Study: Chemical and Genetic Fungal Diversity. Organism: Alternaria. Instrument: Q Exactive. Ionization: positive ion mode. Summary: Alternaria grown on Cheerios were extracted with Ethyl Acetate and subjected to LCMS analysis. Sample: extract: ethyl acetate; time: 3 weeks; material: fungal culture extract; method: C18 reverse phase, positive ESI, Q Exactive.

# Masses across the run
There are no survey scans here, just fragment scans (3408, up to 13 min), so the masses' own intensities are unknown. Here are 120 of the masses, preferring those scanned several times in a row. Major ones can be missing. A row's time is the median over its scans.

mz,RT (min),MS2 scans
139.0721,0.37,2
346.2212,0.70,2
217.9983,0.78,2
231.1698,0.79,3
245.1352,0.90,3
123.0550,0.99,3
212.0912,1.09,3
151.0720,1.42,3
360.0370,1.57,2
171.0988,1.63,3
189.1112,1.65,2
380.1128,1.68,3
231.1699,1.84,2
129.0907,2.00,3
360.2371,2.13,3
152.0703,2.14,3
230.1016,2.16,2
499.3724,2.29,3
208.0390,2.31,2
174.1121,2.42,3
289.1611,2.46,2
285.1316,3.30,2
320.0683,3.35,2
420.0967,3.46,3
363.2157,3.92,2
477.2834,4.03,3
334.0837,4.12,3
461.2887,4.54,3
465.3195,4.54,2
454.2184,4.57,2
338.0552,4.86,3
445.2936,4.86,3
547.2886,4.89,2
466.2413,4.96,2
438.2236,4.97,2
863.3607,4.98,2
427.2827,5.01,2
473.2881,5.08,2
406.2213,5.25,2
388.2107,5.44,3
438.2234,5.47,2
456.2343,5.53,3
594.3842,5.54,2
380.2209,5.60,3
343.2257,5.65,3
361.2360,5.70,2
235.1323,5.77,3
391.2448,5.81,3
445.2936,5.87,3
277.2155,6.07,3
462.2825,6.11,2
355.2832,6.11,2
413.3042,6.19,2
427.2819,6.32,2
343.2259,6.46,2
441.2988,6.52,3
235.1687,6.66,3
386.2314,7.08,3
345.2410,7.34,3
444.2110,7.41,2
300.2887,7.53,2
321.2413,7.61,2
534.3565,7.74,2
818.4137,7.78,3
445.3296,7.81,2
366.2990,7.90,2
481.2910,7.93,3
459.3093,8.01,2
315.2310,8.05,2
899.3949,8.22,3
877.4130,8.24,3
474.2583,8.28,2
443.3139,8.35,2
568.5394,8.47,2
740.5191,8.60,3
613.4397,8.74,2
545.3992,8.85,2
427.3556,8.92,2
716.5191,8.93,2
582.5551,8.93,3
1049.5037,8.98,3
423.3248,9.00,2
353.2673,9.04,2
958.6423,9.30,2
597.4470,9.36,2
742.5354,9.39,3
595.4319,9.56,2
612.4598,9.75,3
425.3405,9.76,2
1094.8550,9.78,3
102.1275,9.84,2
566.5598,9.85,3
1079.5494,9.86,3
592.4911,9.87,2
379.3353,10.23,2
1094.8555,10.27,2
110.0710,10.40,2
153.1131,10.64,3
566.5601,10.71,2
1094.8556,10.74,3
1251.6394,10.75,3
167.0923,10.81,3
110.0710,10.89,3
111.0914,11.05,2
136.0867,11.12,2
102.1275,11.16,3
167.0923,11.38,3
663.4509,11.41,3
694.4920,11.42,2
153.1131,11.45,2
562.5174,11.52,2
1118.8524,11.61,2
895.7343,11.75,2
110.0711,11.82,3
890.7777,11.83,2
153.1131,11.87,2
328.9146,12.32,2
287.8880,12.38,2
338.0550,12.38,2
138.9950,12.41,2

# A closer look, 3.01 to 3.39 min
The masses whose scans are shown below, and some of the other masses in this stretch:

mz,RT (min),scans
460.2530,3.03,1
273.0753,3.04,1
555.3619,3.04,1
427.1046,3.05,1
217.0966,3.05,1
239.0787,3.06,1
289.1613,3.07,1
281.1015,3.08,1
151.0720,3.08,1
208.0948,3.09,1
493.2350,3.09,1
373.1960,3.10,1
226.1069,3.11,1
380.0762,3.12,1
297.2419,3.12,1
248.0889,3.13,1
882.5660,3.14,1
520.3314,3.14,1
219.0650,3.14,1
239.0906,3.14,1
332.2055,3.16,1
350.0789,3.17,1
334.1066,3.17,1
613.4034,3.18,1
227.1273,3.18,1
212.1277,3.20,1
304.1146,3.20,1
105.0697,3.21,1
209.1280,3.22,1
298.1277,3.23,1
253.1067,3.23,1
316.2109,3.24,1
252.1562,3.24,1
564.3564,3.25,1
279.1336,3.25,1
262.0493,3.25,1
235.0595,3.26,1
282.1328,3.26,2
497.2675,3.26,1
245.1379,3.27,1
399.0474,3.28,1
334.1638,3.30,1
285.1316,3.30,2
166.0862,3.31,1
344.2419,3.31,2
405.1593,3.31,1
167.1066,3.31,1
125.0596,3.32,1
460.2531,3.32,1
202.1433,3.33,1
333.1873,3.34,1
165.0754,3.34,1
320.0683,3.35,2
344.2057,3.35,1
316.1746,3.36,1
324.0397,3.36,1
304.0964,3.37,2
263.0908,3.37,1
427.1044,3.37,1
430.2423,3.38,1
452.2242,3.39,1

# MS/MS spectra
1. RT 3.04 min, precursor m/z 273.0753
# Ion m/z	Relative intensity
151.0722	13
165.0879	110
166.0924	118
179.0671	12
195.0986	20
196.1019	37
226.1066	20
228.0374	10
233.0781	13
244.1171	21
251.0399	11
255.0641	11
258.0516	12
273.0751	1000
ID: Ion formula probably C15H13O5+. This scan alone may not settle the call.

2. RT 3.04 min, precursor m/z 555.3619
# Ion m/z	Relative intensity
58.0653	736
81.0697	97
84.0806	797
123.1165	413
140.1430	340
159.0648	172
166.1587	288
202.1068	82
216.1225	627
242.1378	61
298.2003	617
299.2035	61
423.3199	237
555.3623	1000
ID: Neutral losses: C5H8O4 to 423.3199. Ion C29H51N2O8+, likely [M+H]+ of C29H50N2O8; structure open.

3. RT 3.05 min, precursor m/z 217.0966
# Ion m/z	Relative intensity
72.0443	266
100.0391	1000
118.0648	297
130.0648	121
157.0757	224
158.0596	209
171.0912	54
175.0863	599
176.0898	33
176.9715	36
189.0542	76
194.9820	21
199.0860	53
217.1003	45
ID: Composition C12H13N2O2+; not identified further.

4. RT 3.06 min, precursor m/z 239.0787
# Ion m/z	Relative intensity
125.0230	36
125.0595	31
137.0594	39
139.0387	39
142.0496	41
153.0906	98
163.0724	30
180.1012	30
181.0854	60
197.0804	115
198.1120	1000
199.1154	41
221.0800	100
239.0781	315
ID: Ion formula probably C12H12N2NaO2+. This ion alone may not settle the call. Much of the strong signal is not assigned to this ion.

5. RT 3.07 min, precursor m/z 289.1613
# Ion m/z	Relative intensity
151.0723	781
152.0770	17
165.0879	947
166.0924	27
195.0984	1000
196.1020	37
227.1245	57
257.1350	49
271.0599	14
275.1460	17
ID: Tentatively COCN(CO)c1nc(N)nc(N(COC)COC)n1 (C10H20N6O4, [M+H]+). Class: Organooxygen compounds.
Structure candidates for C10H20N6O4 [M+H]+, most likely first:
COCN(CO)c1nc(N)nc(N(COC)COC)n1, p=50%
COCNc1nc(NCOC)nc(N(CO)COC)n1, p=13%
something else, p=37%

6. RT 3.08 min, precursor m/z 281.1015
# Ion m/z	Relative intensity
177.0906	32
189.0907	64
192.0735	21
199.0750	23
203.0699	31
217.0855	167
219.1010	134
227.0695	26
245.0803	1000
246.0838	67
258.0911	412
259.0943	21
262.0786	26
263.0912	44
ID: Ion C14H17O6+, likely [M+H]+ of C14H16O6; structure open.

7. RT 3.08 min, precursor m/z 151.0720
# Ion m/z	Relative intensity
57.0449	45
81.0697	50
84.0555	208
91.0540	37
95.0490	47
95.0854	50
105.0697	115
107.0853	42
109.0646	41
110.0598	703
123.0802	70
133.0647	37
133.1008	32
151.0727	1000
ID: Small ions: 110.0598 C6H8NO+, 95.0854 C7H11+, 95.0490 C6H7O+, 84.0555 C3H6N3+, 81.0697 C6H9+. Formula: undetermined. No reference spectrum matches.

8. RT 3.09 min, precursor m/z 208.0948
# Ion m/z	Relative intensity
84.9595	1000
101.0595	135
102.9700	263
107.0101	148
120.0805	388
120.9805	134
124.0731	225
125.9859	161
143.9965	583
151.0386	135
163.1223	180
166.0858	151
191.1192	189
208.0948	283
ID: Small ions: 120.0805 C8H10N+, 101.0595 C5H9O2+. Often a marker: 120.0805 (phenylalanine immonium); isomers are possible. Formula: undetermined. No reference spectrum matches.

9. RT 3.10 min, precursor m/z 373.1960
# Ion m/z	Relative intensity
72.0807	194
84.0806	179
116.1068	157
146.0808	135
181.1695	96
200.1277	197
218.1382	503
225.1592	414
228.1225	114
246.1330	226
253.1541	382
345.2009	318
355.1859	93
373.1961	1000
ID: Ion C17H29N2O7+, likely [M+H]+ of C17H28N2O7; structure open.

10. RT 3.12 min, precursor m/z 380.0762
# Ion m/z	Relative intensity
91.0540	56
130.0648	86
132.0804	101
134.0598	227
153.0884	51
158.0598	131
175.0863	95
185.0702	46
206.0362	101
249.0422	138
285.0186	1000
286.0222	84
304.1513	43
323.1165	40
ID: Ion C14H20Cl2N3O5+, likely [M+NH4]+ of C14H16Cl2N2O5; structure open.
Structure candidates for C14H16Cl2N2O5 [M+NH4]+, most likely first:
CC(=O)OCC(NC(=O)C(Cl)Cl)C(O)c1ccc(C(N)=O)cc1 (in silico), p=13%
CC(=O)OCC(NC(=O)C(Cl)Cl)C(O)c1ccc(NC=O)cc1 (in silico), p=3%
something else, p=84%

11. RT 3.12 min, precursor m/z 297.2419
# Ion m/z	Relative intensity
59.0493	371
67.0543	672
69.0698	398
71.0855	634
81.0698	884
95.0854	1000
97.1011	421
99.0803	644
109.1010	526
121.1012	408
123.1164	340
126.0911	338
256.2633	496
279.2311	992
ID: Neutral losses: H2O to 279.2311. Small ions: 99.0803 C6H11O+, 95.0854 C7H11+, 81.0698 C6H9+, 71.0855 C5H11+, 67.0543 C5H7+. Formula: undetermined. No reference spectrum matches.

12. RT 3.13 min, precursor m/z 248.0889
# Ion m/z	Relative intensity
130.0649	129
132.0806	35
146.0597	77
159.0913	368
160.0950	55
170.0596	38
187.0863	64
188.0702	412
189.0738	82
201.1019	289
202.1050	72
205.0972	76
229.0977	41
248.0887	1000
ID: Ion formula probably C11H15NNaO4+. This scan alone may not settle the call.

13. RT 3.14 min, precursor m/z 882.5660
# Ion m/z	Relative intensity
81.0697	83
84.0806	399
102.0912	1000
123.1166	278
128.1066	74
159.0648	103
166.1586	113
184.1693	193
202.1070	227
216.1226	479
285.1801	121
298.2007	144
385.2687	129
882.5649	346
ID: Small ions: 166.1586 C11H20N+, 159.0648 C7H11O4+, 123.1166 C9H15+, 102.0912 C5H12NO+, 84.0806 C5H10N+. Often a marker: 84.0806 (lysine or pipecolate immonium); isomers are possible. Formula: undetermined. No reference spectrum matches.

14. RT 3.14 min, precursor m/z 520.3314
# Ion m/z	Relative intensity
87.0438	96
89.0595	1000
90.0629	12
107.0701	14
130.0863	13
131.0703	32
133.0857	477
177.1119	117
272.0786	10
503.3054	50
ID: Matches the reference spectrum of undecaethylene glycol. Formula C22H46O12, ion [M+NH4]+, structure OCCOCCOCCOCCOCCOCCOCCOCCOCCOCCOCCO. Isomers are not excluded.

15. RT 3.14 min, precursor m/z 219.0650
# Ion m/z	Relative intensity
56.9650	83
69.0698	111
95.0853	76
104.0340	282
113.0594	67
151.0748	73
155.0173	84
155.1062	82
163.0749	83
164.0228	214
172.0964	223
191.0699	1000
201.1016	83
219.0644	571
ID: Neutral losses: CO to 191.0699. Ion formula probably C12H11O4+.

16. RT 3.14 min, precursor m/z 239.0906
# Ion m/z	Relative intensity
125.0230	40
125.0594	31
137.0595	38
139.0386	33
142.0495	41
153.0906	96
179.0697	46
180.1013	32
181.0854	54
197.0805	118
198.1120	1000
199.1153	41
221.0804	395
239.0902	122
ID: Neutral losses: H2O to 221.0804, C2H2O to 197.0805. Ion C12H15O5+, likely [M+H]+ of C12H14O5; structure open. Much of the strong signal is not assigned to this ion.

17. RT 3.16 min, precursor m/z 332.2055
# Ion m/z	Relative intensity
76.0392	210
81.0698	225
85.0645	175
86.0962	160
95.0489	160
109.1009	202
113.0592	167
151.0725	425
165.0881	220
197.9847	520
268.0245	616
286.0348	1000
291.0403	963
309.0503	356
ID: Ion formula probably C16H30NO6+. This scan alone may not settle the call. Much of the strong signal is not assigned to this ion.

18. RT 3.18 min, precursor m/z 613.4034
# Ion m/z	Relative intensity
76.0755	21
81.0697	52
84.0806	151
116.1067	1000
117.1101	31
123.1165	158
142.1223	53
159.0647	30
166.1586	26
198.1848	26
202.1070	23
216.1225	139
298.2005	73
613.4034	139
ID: Ion formula probably C32H57N2O9+.

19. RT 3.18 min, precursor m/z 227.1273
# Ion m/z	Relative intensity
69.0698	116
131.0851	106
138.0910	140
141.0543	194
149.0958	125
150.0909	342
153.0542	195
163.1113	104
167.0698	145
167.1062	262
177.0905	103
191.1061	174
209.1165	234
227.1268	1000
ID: Neutral losses: H2O to 209.1165, 2 H2O to 191.1061, C2H4O2 to 167.1062, CH2O2 + H2O to 163.1113. Ion C12H19O4+, likely [M+H]+ of C12H18O4; structure open.

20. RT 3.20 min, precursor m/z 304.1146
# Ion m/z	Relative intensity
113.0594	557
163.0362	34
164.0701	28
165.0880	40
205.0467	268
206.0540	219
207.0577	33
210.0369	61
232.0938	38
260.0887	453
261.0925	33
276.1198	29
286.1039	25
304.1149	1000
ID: Ion C14H19NNaO5+, likely [M+Na]+ of C14H19NO5; structure open.

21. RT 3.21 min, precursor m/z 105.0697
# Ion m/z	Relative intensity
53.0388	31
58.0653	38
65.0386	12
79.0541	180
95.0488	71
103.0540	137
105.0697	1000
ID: Composition C8H9+; not identified further.

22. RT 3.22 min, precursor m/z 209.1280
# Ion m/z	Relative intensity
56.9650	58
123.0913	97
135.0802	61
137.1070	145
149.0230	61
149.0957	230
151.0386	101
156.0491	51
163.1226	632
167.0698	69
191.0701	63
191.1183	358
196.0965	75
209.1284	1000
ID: Composition C11H17N2O2+; not identified further.

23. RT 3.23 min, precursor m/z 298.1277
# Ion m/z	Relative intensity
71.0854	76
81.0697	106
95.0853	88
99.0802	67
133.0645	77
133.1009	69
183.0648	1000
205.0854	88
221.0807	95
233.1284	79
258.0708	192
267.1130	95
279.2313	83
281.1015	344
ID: Composition C14H20NO6+; not identified further.

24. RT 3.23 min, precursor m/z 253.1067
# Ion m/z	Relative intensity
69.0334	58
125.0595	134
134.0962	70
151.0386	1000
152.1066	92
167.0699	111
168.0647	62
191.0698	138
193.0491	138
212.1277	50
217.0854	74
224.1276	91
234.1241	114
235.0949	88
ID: Ion C13H17O5+, likely [M+H]+ of C13H16O5; structure open. Class: Organooxygen compounds.

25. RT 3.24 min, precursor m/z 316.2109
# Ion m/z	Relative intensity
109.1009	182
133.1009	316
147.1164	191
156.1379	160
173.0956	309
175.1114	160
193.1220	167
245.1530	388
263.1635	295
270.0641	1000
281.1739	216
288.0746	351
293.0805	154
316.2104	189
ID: Neutral losses: H2O + NH3 to 281.1739. Ion C16H30NO5+, likely [M+NH4]+ of C16H26O5; structure open.

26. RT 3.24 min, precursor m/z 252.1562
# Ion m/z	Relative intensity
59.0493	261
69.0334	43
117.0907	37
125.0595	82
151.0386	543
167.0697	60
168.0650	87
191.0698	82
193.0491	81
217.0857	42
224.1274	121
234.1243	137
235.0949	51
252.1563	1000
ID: Ion formula probably C12H23NNaO3+. This scan alone may not settle the call.

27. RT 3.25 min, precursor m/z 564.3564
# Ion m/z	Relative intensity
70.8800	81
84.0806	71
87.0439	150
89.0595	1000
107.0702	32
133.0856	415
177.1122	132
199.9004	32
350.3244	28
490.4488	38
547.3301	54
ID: [M+NH4]+ of C24H50O13: dodecaethylene glycol, OCCOCCOCCOCCOCCOCCOCCOCCOCCOCCOCCOCCO.
Structure candidates for C24H50O13 [M+NH4]+, most likely first:
dodecaethylene glycol, OCCOCCOCCOCCOCCOCCOCCOCCOCCOCCOCCOCCO, p=96%
something else, p=4%

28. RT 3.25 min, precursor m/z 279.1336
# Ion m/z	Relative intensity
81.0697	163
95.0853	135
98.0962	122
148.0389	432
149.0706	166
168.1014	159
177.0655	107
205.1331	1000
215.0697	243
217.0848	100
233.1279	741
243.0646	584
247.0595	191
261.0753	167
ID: Neutral losses: CH2O2 to 233.1279, C2H2O3 to 205.1331. Ion formula probably C14H19N2O4+.

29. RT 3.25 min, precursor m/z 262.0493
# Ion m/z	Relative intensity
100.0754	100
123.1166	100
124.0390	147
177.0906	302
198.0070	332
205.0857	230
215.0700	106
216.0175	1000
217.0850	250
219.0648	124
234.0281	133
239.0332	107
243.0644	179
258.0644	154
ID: Reads as calcium adduct ion (CaC7H15N4O2Cl+).

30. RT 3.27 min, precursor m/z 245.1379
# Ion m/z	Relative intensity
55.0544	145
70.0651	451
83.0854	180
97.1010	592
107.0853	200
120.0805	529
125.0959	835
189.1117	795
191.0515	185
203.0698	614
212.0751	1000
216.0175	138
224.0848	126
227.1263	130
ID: Neutral losses: C6H10O5 to 83.0854. Small ions: 125.0959 C8H13O+, 120.0805 C8H10N+, 107.0853 C8H11+, 97.1010 C7H13+, 70.0651 C4H8N+. Often a marker: 120.0805 (phenylalanine immonium), 70.0651 (proline immonium); isomers are possible. Formula: undetermined. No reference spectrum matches.

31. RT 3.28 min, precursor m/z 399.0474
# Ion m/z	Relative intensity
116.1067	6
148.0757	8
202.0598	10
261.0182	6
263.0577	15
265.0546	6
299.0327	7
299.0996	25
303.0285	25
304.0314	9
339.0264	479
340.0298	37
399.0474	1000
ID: Neutral losses: C2H4O2 to 339.0264. Ion formula probably C15H18Cl2N2NaO5+. This ion alone may not settle the call.

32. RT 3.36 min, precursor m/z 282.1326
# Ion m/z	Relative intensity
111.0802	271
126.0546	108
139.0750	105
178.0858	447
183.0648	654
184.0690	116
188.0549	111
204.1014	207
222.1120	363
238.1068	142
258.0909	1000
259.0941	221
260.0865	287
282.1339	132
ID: Appears at about the same time as scan 20, and together they fit one molecule, C14H19NO5, as [M+Na]+ there and [M+H]+ here. That would make the ion C14H20NO5+.

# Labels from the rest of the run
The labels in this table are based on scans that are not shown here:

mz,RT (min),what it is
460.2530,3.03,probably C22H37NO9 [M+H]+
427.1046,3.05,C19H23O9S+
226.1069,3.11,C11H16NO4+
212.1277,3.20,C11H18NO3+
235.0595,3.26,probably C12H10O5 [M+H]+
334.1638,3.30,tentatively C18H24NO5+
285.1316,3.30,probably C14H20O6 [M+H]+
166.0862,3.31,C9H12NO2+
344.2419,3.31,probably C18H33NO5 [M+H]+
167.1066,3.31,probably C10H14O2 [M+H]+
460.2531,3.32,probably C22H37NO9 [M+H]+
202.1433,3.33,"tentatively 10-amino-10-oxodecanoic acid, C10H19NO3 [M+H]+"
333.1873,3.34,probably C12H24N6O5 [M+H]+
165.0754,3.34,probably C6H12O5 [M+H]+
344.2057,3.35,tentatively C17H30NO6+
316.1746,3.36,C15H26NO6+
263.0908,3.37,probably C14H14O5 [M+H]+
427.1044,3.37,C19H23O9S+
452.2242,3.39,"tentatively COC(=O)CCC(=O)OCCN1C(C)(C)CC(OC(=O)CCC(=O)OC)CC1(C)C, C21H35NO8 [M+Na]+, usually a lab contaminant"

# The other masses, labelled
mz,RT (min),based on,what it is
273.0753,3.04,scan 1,tentatively C15H13O5+
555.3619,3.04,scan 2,probably C29H50N2O8 [M+H]+
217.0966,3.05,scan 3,C12H13N2O2+
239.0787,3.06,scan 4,tentatively C12H12N2NaO2+ (the spectrum may be mixed)
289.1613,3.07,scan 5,"tentatively COCN(CO)c1nc(N)nc(N(COC)COC)n1, C10H20N6O4 [M+H]+, usually a lab contaminant"
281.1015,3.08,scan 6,probably C14H16O6 [M+H]+
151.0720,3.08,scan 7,unassigned
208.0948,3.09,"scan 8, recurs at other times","unassigned (perhaps background, or a peak's tail)"
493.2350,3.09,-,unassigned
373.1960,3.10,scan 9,probably C17H28N2O7 [M+H]+
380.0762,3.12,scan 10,probably C14H16Cl2N2O5 [M+NH4]+
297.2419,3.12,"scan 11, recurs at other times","unassigned (perhaps background, or a peak's tail)"
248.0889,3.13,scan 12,tentatively C11H15NNaO4+
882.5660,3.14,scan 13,unassigned
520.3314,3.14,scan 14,"putatively undecaethylene glycol, C22H46O12 [M+NH4]+, usually a lab contaminant"
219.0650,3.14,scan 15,tentatively C12H11O4+
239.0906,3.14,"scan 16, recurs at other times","probably C12H14O5 [M+H]+ (the spectrum may be mixed) (perhaps background, or a peak's tail)"
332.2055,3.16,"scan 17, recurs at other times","tentatively C16H30NO6+ (the spectrum may be mixed) (perhaps background, or a peak's tail)"
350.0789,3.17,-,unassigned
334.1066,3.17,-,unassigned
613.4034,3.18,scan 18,tentatively C32H57N2O9+
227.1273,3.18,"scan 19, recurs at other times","probably C12H18O4 [M+H]+ (perhaps background, or a peak's tail)"
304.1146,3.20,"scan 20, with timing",probably [M+Na]+ of the molecule that gives 282.1328 (C14H19NO5)
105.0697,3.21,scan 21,probably C8H9+
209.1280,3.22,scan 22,C11H17N2O2+
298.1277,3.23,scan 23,C14H20NO6+
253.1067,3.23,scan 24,probably C13H16O5 [M+H]+
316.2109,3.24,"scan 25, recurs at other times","probably C16H26O5 [M+NH4]+ (perhaps background, or a peak's tail)"
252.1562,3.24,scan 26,tentatively C12H23NNaO3+
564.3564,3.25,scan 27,"dodecaethylene glycol, C24H50O13 [M+NH4]+, usually a lab contaminant"
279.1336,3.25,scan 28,tentatively C14H19N2O4+
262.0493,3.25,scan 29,probably a calcium adduct ion
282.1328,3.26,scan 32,probably C14H19NO5 [M+H]+
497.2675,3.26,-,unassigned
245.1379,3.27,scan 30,unassigned
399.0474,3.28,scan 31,tentatively C15H18Cl2N2NaO5+
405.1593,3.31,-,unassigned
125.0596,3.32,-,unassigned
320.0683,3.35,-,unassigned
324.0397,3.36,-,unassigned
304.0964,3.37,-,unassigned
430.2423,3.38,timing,"probably [M+H]+ of the molecule that gives 452.2242 (C21H35NO8), usually a lab contaminant"

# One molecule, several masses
- At 3.26 min, 2 masses probably come from one molecule, C14H19NO5: 282.1328 [M+H]+ and 304.1146 [M+Na]+.
- At 3.39 min, 2 masses probably come from one molecule, tentatively COC(=O)CCC(=O)OCCN1C(C)(C)CC(OC(=O)CCC(=O)OC)CC1(C)C (C21H35NO8), usually a lab contaminant: 452.2242 [M+Na]+ and 430.2423 [M+H]+.